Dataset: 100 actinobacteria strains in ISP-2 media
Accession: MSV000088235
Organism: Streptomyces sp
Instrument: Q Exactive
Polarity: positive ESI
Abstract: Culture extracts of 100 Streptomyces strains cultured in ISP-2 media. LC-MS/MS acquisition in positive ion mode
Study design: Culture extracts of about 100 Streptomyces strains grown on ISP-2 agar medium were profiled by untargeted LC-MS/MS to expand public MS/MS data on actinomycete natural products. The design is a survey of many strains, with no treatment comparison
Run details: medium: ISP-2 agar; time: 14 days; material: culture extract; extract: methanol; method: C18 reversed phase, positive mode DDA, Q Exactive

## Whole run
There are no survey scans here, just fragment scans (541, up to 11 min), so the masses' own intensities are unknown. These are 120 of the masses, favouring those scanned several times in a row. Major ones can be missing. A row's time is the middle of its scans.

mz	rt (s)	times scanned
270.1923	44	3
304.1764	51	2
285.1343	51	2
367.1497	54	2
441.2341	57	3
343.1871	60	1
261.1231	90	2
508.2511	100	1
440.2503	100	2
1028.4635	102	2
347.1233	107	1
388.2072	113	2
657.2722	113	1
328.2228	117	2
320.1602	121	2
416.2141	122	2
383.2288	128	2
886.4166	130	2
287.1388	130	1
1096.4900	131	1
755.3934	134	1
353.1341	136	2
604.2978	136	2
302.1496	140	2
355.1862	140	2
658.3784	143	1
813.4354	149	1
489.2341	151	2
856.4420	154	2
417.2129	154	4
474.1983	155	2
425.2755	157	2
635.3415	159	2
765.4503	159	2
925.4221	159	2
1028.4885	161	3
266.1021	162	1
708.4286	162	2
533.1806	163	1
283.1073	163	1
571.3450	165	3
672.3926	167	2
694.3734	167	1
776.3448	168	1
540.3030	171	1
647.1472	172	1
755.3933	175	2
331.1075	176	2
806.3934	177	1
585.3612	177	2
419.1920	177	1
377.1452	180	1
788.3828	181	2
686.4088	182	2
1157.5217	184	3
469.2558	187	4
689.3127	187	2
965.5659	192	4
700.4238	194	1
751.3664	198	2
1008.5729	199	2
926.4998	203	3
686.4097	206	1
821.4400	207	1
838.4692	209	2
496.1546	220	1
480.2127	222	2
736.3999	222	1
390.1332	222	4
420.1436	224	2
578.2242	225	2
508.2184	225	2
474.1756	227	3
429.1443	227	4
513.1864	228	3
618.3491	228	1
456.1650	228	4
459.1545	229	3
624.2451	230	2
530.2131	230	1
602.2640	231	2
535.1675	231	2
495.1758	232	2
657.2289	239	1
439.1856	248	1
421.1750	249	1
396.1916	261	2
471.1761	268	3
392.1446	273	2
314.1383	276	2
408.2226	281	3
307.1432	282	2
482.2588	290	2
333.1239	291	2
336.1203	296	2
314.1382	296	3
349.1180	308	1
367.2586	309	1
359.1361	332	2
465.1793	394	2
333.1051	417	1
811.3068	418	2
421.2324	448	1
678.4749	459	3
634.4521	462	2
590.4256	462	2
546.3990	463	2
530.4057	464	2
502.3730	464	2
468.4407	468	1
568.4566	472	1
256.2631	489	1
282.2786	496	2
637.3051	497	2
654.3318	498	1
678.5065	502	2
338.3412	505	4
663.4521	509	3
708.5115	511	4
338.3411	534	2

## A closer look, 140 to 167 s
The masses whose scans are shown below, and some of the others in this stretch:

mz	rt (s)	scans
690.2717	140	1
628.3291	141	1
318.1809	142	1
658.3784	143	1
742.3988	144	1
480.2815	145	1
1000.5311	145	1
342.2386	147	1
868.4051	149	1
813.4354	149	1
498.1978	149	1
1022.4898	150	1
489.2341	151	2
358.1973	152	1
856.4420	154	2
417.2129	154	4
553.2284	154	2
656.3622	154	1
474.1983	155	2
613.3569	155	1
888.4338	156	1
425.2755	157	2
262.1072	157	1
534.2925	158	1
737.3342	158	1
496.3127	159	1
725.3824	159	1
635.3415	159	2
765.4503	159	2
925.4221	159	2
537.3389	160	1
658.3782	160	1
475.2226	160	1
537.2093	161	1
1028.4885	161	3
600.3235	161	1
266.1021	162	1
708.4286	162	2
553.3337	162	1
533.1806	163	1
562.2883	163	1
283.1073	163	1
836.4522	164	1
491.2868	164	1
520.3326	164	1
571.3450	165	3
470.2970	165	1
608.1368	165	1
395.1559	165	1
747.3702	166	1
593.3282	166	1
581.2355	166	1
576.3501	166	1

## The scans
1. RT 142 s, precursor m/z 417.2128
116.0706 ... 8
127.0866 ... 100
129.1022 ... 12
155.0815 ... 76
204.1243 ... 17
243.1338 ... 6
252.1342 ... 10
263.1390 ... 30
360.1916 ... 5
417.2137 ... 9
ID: Likely formula C21H28N4O5 ([M+H]+, ion C21H29N4O5+). Likely class: Polypeptides.
Annotated peaks:
m/z 116.0706 C5H10NO2+
m/z 127.0866 C6H11N2O+
m/z 129.1022 C6H13N2O+
m/z 155.0815 C7H11N2O2+
m/z 243.1338 C11H19N2O4+ loss of C10H10N2O
m/z 252.1342 C12H18N3O3+ loss of C9H11NO2
m/z 263.1390 C14H19N2O3+ loss of C7H10N2O2
m/z 360.1916 C19H26N3O4+ loss of C2H3NO
m/z 417.2137 precursor
Chance of each structure for C21H28N4O5 [M+H]+:
NCC(=O)N1CCCC1C(=O)NC(Cc1ccccc1)C(=O)N1CCCC1C(=O)O (in silico) (10%)
other (90%)

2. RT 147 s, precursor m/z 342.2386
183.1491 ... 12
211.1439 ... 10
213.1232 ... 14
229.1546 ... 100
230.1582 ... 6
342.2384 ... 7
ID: Level 3: C17H31N3O4 | [M+H]+ | diprotin A or isomer | CCC(C)C(N)C(=O)N1CCCC1C(=O)NC(C(=O)O)C(C)CC. Belongs to Organic acids and derivatives > Carboxylic acids and derivatives.
Annotated peaks:
m/z 183.1491 C10H19N2O+ loss of C7H13NO3
m/z 211.1439 C11H19N2O2+ loss of C6H13NO2
m/z 229.1546 C11H21N2O3+ loss of C6H11NO
m/z 342.2384 precursor

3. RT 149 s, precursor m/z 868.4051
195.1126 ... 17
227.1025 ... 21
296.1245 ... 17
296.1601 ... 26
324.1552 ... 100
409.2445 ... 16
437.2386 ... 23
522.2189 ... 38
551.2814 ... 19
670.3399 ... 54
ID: Best ion formula, uncertain: C37H58N9O15+. This scan alone may not settle the call.
Annotated peaks:
m/z 195.1126 C10H15N2O2+
m/z 227.1025 C10H15N2O4+
m/z 296.1601 C14H22N3O4+

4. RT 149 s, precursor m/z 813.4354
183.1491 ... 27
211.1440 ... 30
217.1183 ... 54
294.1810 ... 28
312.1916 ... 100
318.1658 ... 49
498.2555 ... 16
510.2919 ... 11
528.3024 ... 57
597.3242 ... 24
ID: Likely formula C36H60N8O13 ([M+H]+, ion C36H61N8O13+).
Annotated peaks:
m/z 183.1491 C10H19N2O+
m/z 211.1440 C11H19N2O2+
m/z 217.1183 C9H17N2O4+
m/z 294.1810 C15H24N3O3+

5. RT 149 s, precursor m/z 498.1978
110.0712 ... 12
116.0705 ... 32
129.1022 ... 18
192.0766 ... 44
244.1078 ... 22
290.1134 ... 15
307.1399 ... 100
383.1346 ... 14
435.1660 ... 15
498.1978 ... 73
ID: Best ion formula, uncertain: C24H28N5O7+.
Annotated peaks:
m/z 110.0712 C5H8N3+
m/z 116.0705 C5H10NO2+
m/z 129.1022 C6H13N2O+
m/z 192.0766 C9H10N3O2+
m/z 244.1078 C13H14N3O2+
m/z 290.1134 C14H16N3O4+
m/z 307.1399 C14H19N4O4+ loss of C10H9NO3
m/z 383.1346 C19H19N4O5+ loss of C5H9NO2
m/z 435.1660 C23H23N4O5+ loss of CH5NO2
m/z 498.1978 precursor

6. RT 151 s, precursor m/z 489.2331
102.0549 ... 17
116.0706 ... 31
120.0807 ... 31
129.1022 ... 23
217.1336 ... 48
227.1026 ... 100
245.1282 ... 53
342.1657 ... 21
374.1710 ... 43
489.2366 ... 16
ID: Likely formula C24H32N4O7 ([M+H]+, ion C24H33N4O7+). Likely class: Polypeptides.
Annotated peaks:
m/z 102.0549 C4H8NO2+
m/z 116.0706 C5H10NO2+
m/z 120.0807 C8H10N+
m/z 129.1022 C6H13N2O+
m/z 217.1336 C13H17N2O+
m/z 227.1026 C10H15N2O4+
m/z 245.1282 C14H17N2O2+
m/z 342.1657 C15H24N3O6+ loss of C9H9NO
m/z 374.1710 C19H24N3O5+ loss of C5H9NO2
m/z 489.2366 precursor

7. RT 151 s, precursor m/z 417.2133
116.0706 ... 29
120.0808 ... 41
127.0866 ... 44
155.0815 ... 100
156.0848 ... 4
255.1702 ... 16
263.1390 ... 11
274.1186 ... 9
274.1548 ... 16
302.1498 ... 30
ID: Likely formula C21H28N4O5 ([M+H]+, ion C21H29N4O5+). Likely class: Polypeptides.
Annotated peaks:
m/z 116.0706 C5H10NO2+
m/z 120.0808 C8H10N+
m/z 127.0866 C6H11N2O+
m/z 155.0815 C7H11N2O2+
m/z 255.1702 C13H23N2O3+ loss of C8H6N2O2
m/z 263.1390 C14H19N2O3+ loss of C7H10N2O2
m/z 274.1186 C14H16N3O3+ loss of C7H13NO2
m/z 274.1548 C15H20N3O2+ loss of C6H9NO3
m/z 302.1498 C16H20N3O3+ loss of C5H9NO2
Chance of each structure for C21H28N4O5 [M+H]+:
NCC(=O)N1CCCC1C(=O)NC(Cc1ccccc1)C(=O)N1CCCC1C(=O)O (in silico) (16%)
other (84%)

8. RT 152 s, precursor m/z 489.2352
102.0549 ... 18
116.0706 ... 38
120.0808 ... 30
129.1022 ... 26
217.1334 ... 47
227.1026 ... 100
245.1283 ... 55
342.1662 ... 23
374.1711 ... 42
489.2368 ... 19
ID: Likely formula C24H32N4O7 ([M+H]+, ion C24H33N4O7+). Likely class: Polypeptides.
Annotated peaks:
m/z 102.0549 C4H8NO2+
m/z 116.0706 C5H10NO2+
m/z 120.0808 C8H10N+
m/z 129.1022 C6H13N2O+
m/z 217.1334 C13H17N2O+
m/z 227.1026 C10H15N2O4+
m/z 245.1283 C14H17N2O2+
m/z 342.1662 C15H24N3O6+ loss of C9H9NO
m/z 374.1711 C19H24N3O5+ loss of C5H9NO2
m/z 489.2368 precursor

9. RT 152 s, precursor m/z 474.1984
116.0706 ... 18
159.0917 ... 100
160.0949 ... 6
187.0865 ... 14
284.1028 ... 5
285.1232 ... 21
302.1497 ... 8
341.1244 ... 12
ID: Likely formula C22H27N5O7 ([M+H]+, ion C22H28N5O7+). Likely class: Carboxylic acids and derivatives.
Annotated peaks:
m/z 116.0706 C5H10NO2+
m/z 159.0917 C10H11N2+
m/z 187.0865 C11H11N2O+
m/z 284.1028 C15H14N3O3+ loss of C7H14N2O4
m/z 285.1232 C16H17N2O3+ loss of C6H11N3O4
m/z 302.1497 C16H20N3O3+ loss of C6H8N2O4
m/z 341.1244 C17H17N4O4+ loss of C5H11NO3
Chance of each structure for C22H27N5O7 [M+H]+:
NCC(=O)NC(CC(=O)O)C(=O)NC(Cc1c[nH]c2ccccc12)C(=O)N1CCCC1C(=O)O (in silico) (22%)
other (78%)

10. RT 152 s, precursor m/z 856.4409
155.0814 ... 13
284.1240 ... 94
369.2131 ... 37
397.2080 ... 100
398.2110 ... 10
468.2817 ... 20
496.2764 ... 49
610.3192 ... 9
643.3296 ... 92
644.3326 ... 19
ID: Likely formula C37H61N9O14 ([M+H]+, ion C37H62N9O14+). Likely class: Carboxylic acids and derivatives.
Annotated peaks:
m/z 155.0814 C7H11N2O2+
Chance of each structure for C37H61N9O14 [M+H]+:
CCC(C)C(NC(=O)C(CCC(=O)O)NC(=O)CNC(=O)C1CCCN1C(=O)C(NC(=O)C(N)CC(N)=O)C(C)C)C(=O)NC(C(=O)NC(CCC(=O)O)C(=O)O)C(C)C (in silico) (7%)
CC(C)CC(NC(=O)C(CCC(=O)O)NC(=O)CNC(=O)C1CCCN1C(=O)C(NC(=O)C(N)CC(N)=O)C(C)C)C(=O)NC(C(=O)NC(CCC(=O)O)C(=O)O)C(C)C (in silico) (4%)
other (89%)

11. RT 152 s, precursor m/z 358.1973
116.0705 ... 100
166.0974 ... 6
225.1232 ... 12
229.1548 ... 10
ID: Likely formula C16H27N3O6 ([M+H]+, ion C16H28N3O6+). Likely class: Carboxylic acids and derivatives.
Annotated peaks:
m/z 116.0705 C5H10NO2+
m/z 166.0974 C8H12N3O+ loss of C8H16O5
m/z 225.1232 C11H17N2O3+ loss of C5H11NO3
m/z 229.1548 C11H21N2O3+ loss of C5H7NO3
Chance of each structure for C16H27N3O6 [M+H]+:
Glu-Ile-Pro, CCC(C)C(NC(=O)C(N)CCC(=O)O)C(=O)N1CCCC1C(=O)O (5%)
Glu-Leu-Pro, CC(C)CC(NC(=O)C(N)CCC(=O)O)C(=O)N1CCCC1C(=O)O (5%)
other (90%)

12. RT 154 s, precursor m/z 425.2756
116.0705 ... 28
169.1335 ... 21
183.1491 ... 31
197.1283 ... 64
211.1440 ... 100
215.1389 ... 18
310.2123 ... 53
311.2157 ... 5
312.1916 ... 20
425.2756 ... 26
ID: Likely formula C21H36N4O5 ([M+H]+, ion C21H37N4O5+).
Annotated peaks:
m/z 116.0705 C5H10NO2+
m/z 169.1335 C9H17N2O+
m/z 183.1491 C10H19N2O+
m/z 197.1283 C10H17N2O2+
m/z 211.1440 C11H19N2O2+
m/z 215.1389 C10H19N2O3+
m/z 310.2123 C16H28N3O3+ loss of C5H9NO2
m/z 312.1916 C15H26N3O4+ loss of C6H11NO
m/z 425.2756 precursor
Chance of each structure for C21H36N4O5 [M+H]+:
CC(C)CC(N)C(=O)N1CCCC1C(=O)NC(C(=O)N1CCCC1C(=O)O)C(C)C (in silico) (14%)
CCC(C)C(N)C(=O)N1CCCC1C(=O)NC(C(=O)N1CCCC1C(=O)O)C(C)C (in silico) (4%)
other (82%)

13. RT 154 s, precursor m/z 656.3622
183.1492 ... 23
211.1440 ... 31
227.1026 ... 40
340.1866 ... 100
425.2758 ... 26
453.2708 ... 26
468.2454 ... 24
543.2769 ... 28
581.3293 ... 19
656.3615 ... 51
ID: Likely formula C29H49N7O10 ([M+H]+, ion C29H50N7O10+).
Annotated peaks:
m/z 183.1492 C10H19N2O+
m/z 211.1440 C11H19N2O2+
m/z 227.1026 C10H15N2O4+
m/z 468.2454 C21H34N5O7+ loss of C8H16N2O3
m/z 543.2769 C23H39N6O9+ loss of C6H11NO
m/z 581.3293 C27H45N6O8+ loss of C2H5NO2
m/z 656.3615 precursor

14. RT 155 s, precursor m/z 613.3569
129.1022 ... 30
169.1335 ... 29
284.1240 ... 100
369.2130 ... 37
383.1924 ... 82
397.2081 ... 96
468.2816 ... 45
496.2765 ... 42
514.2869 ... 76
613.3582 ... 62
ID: Likely formula C28H48N6O9 ([M+H]+, ion C28H49N6O9+).
Annotated peaks:
m/z 129.1022 C6H13N2O+
m/z 169.1335 C9H17N2O+
m/z 284.1240 C12H18N3O5+
m/z 383.1924 C17H27N4O6+
m/z 397.2081 C18H29N4O6+
m/z 468.2816 C22H38N5O6+ loss of C6H11NO3
m/z 496.2765 C23H38N5O7+ loss of C5H11NO2
m/z 514.2869 C23H40N5O8+ loss of C5H9NO
m/z 613.3582 precursor

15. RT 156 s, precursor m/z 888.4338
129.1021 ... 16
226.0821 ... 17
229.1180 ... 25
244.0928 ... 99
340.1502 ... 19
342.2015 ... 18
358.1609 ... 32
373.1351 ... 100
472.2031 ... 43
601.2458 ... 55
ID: No confident formula. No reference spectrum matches.

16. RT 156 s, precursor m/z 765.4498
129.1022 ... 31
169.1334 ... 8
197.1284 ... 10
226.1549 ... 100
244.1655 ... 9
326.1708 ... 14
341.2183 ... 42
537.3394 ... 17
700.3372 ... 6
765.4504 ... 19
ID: Likely formula C36H60N8O10 ([M+H]+, ion C36H61N8O10+). Likely class: Carboxylic acids and derivatives.
Annotated peaks:
m/z 129.1022 C6H13N2O+
m/z 169.1334 C9H17N2O+
m/z 197.1284 C10H17N2O2+
m/z 226.1549 C11H20N3O2+
m/z 244.1655 C11H22N3O3+
m/z 765.4504 precursor

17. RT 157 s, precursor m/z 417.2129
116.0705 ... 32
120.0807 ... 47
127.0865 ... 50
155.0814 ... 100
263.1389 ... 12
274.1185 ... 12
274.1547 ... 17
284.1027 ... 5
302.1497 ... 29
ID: Likely formula C21H28N4O5 ([M+H]+, ion C21H29N4O5+). Likely class: Polypeptides.
Annotated peaks:
m/z 116.0705 C5H10NO2+
m/z 120.0807 C8H10N+
m/z 127.0865 C6H11N2O+
m/z 155.0814 C7H11N2O2+
m/z 263.1389 C14H19N2O3+ loss of C7H10N2O2
m/z 274.1185 C14H16N3O3+ loss of C7H13NO2
m/z 274.1547 C15H20N3O2+ loss of C6H9NO3
m/z 284.1027 C15H14N3O3+ loss of C6H15NO2
m/z 302.1497 C16H20N3O3+ loss of C5H9NO2
Chance of each structure for C21H28N4O5 [M+H]+:
NCC(=O)N1CCCC1C(=O)NC(Cc1ccccc1)C(=O)N1CCCC1C(=O)O (in silico) (16%)
other (84%)

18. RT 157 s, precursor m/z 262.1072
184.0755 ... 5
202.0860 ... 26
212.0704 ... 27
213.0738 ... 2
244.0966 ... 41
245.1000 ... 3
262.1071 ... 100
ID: Likely formula C14H15NO4 ([M+H]+, ion C14H16NO4+).
Annotated peaks:
m/z 184.0755 C12H10NO+ loss of C2H6O3
m/z 202.0860 C12H12NO2+ loss of C2H4O2
m/z 212.0704 C13H10NO2+
m/z 244.0966 C14H14NO3+ loss of H2O
m/z 262.1071 precursor

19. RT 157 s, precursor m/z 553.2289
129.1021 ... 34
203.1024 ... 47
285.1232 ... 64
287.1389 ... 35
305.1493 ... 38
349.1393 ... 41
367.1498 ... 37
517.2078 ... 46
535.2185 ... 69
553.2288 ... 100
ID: Likely formula C28H32N4O8 ([M+H]+, ion C28H33N4O8+).
Annotated peaks:
m/z 129.1021 C6H13N2O+
m/z 203.1024 C8H15N2O4+
m/z 285.1232 C16H17N2O3+
m/z 287.1389 C16H19N2O3+
m/z 305.1493 C16H21N2O4+
m/z 349.1393 C17H21N2O6+
m/z 367.1498 C17H23N2O7+ loss of C11H10N2O
m/z 517.2078 C28H29N4O6+ loss of 2 H2O
m/z 535.2185 C28H31N4O7+ loss of H2O
m/z 553.2288 precursor

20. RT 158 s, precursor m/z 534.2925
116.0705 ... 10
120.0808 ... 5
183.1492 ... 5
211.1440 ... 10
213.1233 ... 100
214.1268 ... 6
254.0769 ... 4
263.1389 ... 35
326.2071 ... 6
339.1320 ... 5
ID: Fragments with one fitting formula: 116.0705 C5H10NO2+. No confident formula. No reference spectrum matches.

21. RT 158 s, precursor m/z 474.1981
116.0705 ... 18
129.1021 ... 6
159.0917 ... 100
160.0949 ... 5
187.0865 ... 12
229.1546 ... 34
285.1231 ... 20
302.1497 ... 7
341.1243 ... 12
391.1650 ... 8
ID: Likely formula C22H27N5O7 ([M+H]+, ion C22H28N5O7+). Likely class: Carboxylic acids and derivatives.
Annotated peaks:
m/z 116.0705 C5H10NO2+
m/z 129.1021 C6H13N2O+
m/z 159.0917 C10H11N2+
m/z 187.0865 C11H11N2O+
m/z 229.1546 C11H21N2O3+
m/z 285.1231 C16H17N2O3+ loss of C6H11N3O4
m/z 302.1497 C16H20N3O3+ loss of C6H8N2O4
m/z 341.1243 C17H17N4O4+ loss of C5H11NO3
Chance of each structure for C22H27N5O7 [M+H]+:
NCC(=O)NC(CC(=O)O)C(=O)NC(Cc1c[nH]c2ccccc12)C(=O)N1CCCC1C(=O)O (in silico) (22%)
other (78%)

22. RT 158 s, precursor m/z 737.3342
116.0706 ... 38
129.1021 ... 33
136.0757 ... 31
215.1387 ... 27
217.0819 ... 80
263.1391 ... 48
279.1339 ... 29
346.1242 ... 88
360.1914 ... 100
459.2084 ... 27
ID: Fragments with one fitting formula: 136.0757 C8H10NO+, 116.0706 C5H10NO2+. Tentative formulas, best first: C32H53N2O17+, score 0.32. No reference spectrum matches.

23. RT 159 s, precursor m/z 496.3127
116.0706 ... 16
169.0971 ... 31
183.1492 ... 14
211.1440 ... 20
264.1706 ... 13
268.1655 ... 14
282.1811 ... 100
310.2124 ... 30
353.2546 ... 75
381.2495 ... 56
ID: Likely formula C24H41N5O6 ([M+H]+, ion C24H42N5O6+).
Annotated peaks:
m/z 116.0706 C5H10NO2+
m/z 169.0971 C8H13N2O2+
m/z 183.1492 C10H19N2O+
m/z 211.1440 C11H19N2O2+
m/z 264.1706 C14H22N3O2+
m/z 268.1655 C13H22N3O3+
m/z 282.1811 C14H24N3O3+
m/z 310.2124 C16H28N3O3+ loss of C8H14N2O3
m/z 353.2546 C18H33N4O3+ loss of C6H9NO3
m/z 381.2495 C19H33N4O4+ loss of C5H9NO2

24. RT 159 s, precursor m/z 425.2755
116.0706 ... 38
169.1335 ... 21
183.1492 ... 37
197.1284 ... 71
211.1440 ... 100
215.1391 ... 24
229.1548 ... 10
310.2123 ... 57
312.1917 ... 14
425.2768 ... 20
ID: Likely formula C21H36N4O5 ([M+H]+, ion C21H37N4O5+).
Annotated peaks:
m/z 116.0706 C5H10NO2+
m/z 169.1335 C9H17N2O+
m/z 183.1492 C10H19N2O+
m/z 197.1284 C10H17N2O2+
m/z 211.1440 C11H19N2O2+
m/z 215.1391 C10H19N2O3+
m/z 229.1548 C11H21N2O3+ loss of C10H16N2O2
m/z 310.2123 C16H28N3O3+ loss of C5H9NO2
m/z 312.1917 C15H26N3O4+ loss of C6H11NO
m/z 425.2768 precursor
Chance of each structure for C21H36N4O5 [M+H]+:
CC(C)CC(N)C(=O)N1CCCC1C(=O)NC(C(=O)N1CCCC1C(=O)O)C(C)C (in silico) (14%)
CCC(C)C(N)C(=O)N1CCCC1C(=O)NC(C(=O)N1CCCC1C(=O)O)C(C)C (in silico) (4%)
other (82%)

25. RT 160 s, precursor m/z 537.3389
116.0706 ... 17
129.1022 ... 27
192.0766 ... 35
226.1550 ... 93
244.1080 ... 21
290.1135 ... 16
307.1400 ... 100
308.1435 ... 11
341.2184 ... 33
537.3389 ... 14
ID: Likely formula C26H44N6O6 ([M+H]+, ion C26H45N6O6+). Likely class: Polypeptides. This scan alone may not settle the call.
Annotated peaks:
m/z 116.0706 C5H10NO2+
m/z 129.1022 C6H13N2O+
m/z 192.0766 C9H10N3O2+
m/z 226.1550 C11H20N3O2+
m/z 244.1080 C13H14N3O2+
m/z 290.1135 C14H16N3O4+
m/z 307.1400 C14H19N4O4+
m/z 341.2184 C16H29N4O4+ loss of C10H16N2O2
m/z 537.3389 precursor
Chance of each structure for C26H44N6O6 [M+H]+:
CC(C)C(NC(=O)C1CCCN1)C(=O)N1CCCC1C(=O)NC(CCCCN)C(=O)N1CCCC1C(=O)O (in silico) (14%)
other (86%)

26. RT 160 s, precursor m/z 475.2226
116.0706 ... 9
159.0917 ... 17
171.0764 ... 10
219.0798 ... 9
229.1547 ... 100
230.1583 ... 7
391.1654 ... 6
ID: Likely formula C20H34N4O7S ([M+H]+, ion C20H35N4O7S+).
Annotated peaks:
m/z 116.0706 C5H10NO2+
m/z 159.0917 C10H11N2+
m/z 171.0764 C7H11N2O3+
m/z 229.1547 C11H21N2O3+
m/z 391.1654 C15H27N4O6S+ loss of C5H8O

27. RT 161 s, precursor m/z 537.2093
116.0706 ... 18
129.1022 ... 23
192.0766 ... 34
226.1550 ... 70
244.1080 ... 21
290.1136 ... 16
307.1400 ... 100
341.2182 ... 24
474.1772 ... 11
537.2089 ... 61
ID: Fragments with one fitting formula: 116.0706 C5H10NO2+. No confident formula. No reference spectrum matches.

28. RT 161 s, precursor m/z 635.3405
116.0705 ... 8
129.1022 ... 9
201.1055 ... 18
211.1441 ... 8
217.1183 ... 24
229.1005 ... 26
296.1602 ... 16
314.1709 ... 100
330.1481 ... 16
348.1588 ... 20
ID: Likely formula C30H46N6O9 ([M+H]+, ion C30H47N6O9+). This scan alone may not settle the call.
Annotated peaks:
m/z 116.0705 C5H10NO2+
m/z 129.1022 C6H13N2O+
m/z 211.1441 C11H19N2O2+
m/z 217.1183 C9H17N2O4+
m/z 229.1005 C18H13+
m/z 296.1602 C14H22N3O4+
m/z 314.1709 C14H24N3O5+
m/z 330.1481 C22H20NO2+
m/z 348.1588 C22H22NO3+

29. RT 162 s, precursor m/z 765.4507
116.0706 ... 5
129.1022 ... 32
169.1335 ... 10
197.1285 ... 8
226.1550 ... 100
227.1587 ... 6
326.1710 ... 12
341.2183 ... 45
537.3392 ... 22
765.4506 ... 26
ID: Likely formula C36H60N8O10 ([M+H]+, ion C36H61N8O10+). Likely class: Carboxylic acids and derivatives.
Annotated peaks:
m/z 116.0706 C5H10NO2+
m/z 129.1022 C6H13N2O+
m/z 169.1335 C9H17N2O+
m/z 197.1285 C10H17N2O2+
m/z 226.1550 C11H20N3O2+
m/z 765.4506 precursor

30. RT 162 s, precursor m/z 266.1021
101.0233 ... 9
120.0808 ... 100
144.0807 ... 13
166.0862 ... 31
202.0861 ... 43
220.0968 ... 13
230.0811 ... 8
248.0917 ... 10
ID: [M+H]+ of C13H15NO5, probably N-succinyl-phenylalanine, O=C(O)CCC(=O)NC(Cc1ccccc1)C(=O)O. Likely class: Carboxylic acids and derivatives.
Annotated peaks:
m/z 101.0233 C4H5O3+ from *C(=O)CCC(=O)O
m/z 120.0808 C8H10N+ phenylalanine immonium
m/z 144.0807 C10H10N+ loss of C3H6O5
m/z 166.0862 C9H12NO2+ from *NC(Cc1ccccc1)C(=O)O
m/z 202.0861 C12H12NO2+ loss of CH2O2 + H2O
m/z 220.0968 C12H14NO3+ loss of CH2O2
m/z 230.0811 C13H12NO3+ loss of 2 H2O
m/z 248.0917 C13H14NO4+ loss of H2O
Chance of each structure for C13H15NO5 [M+H]+:
N-succinyl-phenylalanine, O=C(O)CCC(=O)NC(Cc1ccccc1)C(=O)O (74%)
other (26%)

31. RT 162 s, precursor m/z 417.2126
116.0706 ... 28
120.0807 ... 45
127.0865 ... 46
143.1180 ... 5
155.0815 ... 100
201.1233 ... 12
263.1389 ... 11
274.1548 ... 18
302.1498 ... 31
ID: Likely formula C21H28N4O5 ([M+H]+, ion C21H29N4O5+). Likely class: Polypeptides.
Annotated peaks:
m/z 116.0706 C5H10NO2+
m/z 120.0807 C8H10N+
m/z 127.0865 C6H11N2O+
m/z 143.1180 C7H15N2O+
m/z 155.0815 C7H11N2O2+
m/z 201.1233 C9H17N2O3+
m/z 263.1389 C14H19N2O3+ loss of C7H10N2O2
m/z 274.1548 C15H20N3O2+ loss of C6H9NO3
m/z 302.1498 C16H20N3O3+ loss of C5H9NO2
Chance of each structure for C21H28N4O5 [M+H]+:
NCC(=O)N1CCCC1C(=O)NC(Cc1ccccc1)C(=O)N1CCCC1C(=O)O (in silico) (16%)
other (84%)

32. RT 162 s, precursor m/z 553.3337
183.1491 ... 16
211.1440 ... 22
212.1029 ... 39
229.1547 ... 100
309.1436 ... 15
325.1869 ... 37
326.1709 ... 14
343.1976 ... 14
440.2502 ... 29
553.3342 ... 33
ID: Likely formula C26H44N6O7 ([M+H]+, ion C26H45N6O7+).
Annotated peaks:
m/z 183.1491 C10H19N2O+
m/z 211.1440 C11H19N2O2+
m/z 212.1029 C9H14N3O3+
m/z 229.1547 C11H21N2O3+
m/z 309.1436 C15H21N2O5+
m/z 325.1869 C15H25N4O4+
m/z 326.1709 C15H24N3O5+
m/z 343.1976 C15H27N4O5+
m/z 440.2502 C20H34N5O6+ loss of C6H11NO
m/z 553.3342 precursor

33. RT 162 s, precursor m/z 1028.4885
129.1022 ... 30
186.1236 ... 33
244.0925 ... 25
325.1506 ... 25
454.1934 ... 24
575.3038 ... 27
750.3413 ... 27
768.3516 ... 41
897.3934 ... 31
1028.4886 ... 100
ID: No confident formula. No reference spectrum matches.

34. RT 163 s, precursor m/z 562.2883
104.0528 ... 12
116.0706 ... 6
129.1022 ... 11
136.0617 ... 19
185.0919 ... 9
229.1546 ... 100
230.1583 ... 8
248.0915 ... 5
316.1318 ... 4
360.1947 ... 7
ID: Likely formula C24H43N5O8S ([M+H]+, ion C24H44N5O8S+).
Annotated peaks:
m/z 104.0528 C4H10NS+
m/z 116.0706 C5H10NO2+
m/z 129.1022 C6H13N2O+
m/z 136.0617 C5H6N5+
m/z 185.0919 C8H13N2O3+
m/z 229.1546 C11H21N2O3+
m/z 248.0915 C13H14NO4+
m/z 316.1318 C13H22N3O4S+
m/z 360.1947 C16H30N3O4S+

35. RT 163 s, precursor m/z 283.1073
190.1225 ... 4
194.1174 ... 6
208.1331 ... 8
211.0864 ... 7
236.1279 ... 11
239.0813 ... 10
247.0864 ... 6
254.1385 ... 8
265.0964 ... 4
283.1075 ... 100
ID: Likely formula C16H14N2O3 ([M+H]+, ion C16H15N2O3+).

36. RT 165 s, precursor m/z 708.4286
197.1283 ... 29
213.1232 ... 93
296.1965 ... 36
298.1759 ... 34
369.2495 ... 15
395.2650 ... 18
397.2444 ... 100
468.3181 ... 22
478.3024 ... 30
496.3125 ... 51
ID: [M+H]+ of C34H57N7O9; probably CC(C)C(NC(=O)C(NC(=O)C1CCCN1C(=O)C(N)C(C)O)C(C)C)C(=O)NC(C(=O)N1CCCC1C(=O)N1CCCC1C(=O)O)C(C)C or a near isomer. Likely class: Polypeptides.
Annotated peaks:
m/z 197.1283 C10H17N2O2+
m/z 213.1232 C10H17N2O3+
m/z 296.1965 C15H26N3O3+
m/z 496.3125 C24H42N5O6+

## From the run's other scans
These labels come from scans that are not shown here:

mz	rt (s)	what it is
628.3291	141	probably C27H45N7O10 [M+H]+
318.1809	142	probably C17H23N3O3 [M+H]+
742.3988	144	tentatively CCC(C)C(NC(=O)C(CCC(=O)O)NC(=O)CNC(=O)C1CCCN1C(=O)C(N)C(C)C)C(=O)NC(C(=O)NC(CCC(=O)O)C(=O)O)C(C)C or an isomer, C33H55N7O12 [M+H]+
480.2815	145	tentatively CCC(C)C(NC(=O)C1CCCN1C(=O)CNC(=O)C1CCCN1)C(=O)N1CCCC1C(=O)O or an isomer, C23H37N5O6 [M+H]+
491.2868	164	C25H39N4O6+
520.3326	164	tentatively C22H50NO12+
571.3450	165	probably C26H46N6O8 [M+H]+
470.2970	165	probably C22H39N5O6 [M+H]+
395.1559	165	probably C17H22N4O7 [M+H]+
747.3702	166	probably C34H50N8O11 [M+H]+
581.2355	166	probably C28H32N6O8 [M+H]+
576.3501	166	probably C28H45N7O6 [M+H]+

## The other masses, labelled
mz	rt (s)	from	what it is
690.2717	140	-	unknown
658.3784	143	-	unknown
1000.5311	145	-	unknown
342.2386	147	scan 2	tentatively diprotin A or an isomer, C17H31N3O4 [M+H]+
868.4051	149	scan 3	tentatively C37H58N9O15+
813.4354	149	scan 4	probably C36H60N8O13 [M+H]+
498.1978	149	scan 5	tentatively C24H28N5O7+
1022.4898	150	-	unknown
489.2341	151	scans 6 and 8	probably C24H32N4O7 [M+H]+
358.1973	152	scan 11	probably C16H27N3O6 [M+H]+
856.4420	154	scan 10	probably C37H61N9O14 [M+H]+
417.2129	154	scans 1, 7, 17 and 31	probably C21H28N4O5 [M+H]+
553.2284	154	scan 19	probably C28H32N4O8 [M+H]+
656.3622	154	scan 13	probably C29H49N7O10 [M+H]+
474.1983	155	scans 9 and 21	probably C22H27N5O7 [M+H]+
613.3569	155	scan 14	probably C28H48N6O9 [M+H]+
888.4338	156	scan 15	unknown
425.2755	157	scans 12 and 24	probably C21H36N4O5 [M+H]+
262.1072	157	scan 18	probably C14H15NO4 [M+H]+
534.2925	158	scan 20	unknown
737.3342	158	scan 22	unknown
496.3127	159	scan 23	probably C24H41N5O6 [M+H]+
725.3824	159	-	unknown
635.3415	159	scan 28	probably C30H46N6O9 [M+H]+
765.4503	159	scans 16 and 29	probably C36H60N8O10 [M+H]+
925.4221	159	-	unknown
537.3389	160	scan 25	probably C26H44N6O6 [M+H]+
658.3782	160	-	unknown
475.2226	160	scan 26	probably C20H34N4O7S [M+H]+
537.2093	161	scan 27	unknown
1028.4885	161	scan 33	unknown
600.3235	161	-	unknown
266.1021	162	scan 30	likely N-succinyl-phenylalanine, C13H15NO5 [M+H]+
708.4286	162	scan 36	likely CC(C)C(NC(=O)C(NC(=O)C1CCCN1C(=O)C(N)C(C)O)C(C)C)C(=O)NC(C(=O)N1CCCC1C(=O)N1CCCC1C(=O)O)C(C)C or an isomer, C34H57N7O9 [M+H]+
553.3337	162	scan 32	probably C26H44N6O7 [M+H]+
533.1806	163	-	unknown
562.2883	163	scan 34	probably C24H43N5O8S [M+H]+
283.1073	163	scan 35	probably C16H14N2O3 [M+H]+
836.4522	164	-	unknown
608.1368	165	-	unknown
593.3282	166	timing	probably [M+Na]+ of the molecule that gives 571.3450 (C26H46N6O8)

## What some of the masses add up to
- At 165 s, 2 masses probably come from one molecule, C26H46N6O8: 571.3450 [M+H]+ and 593.3282 [M+Na]+.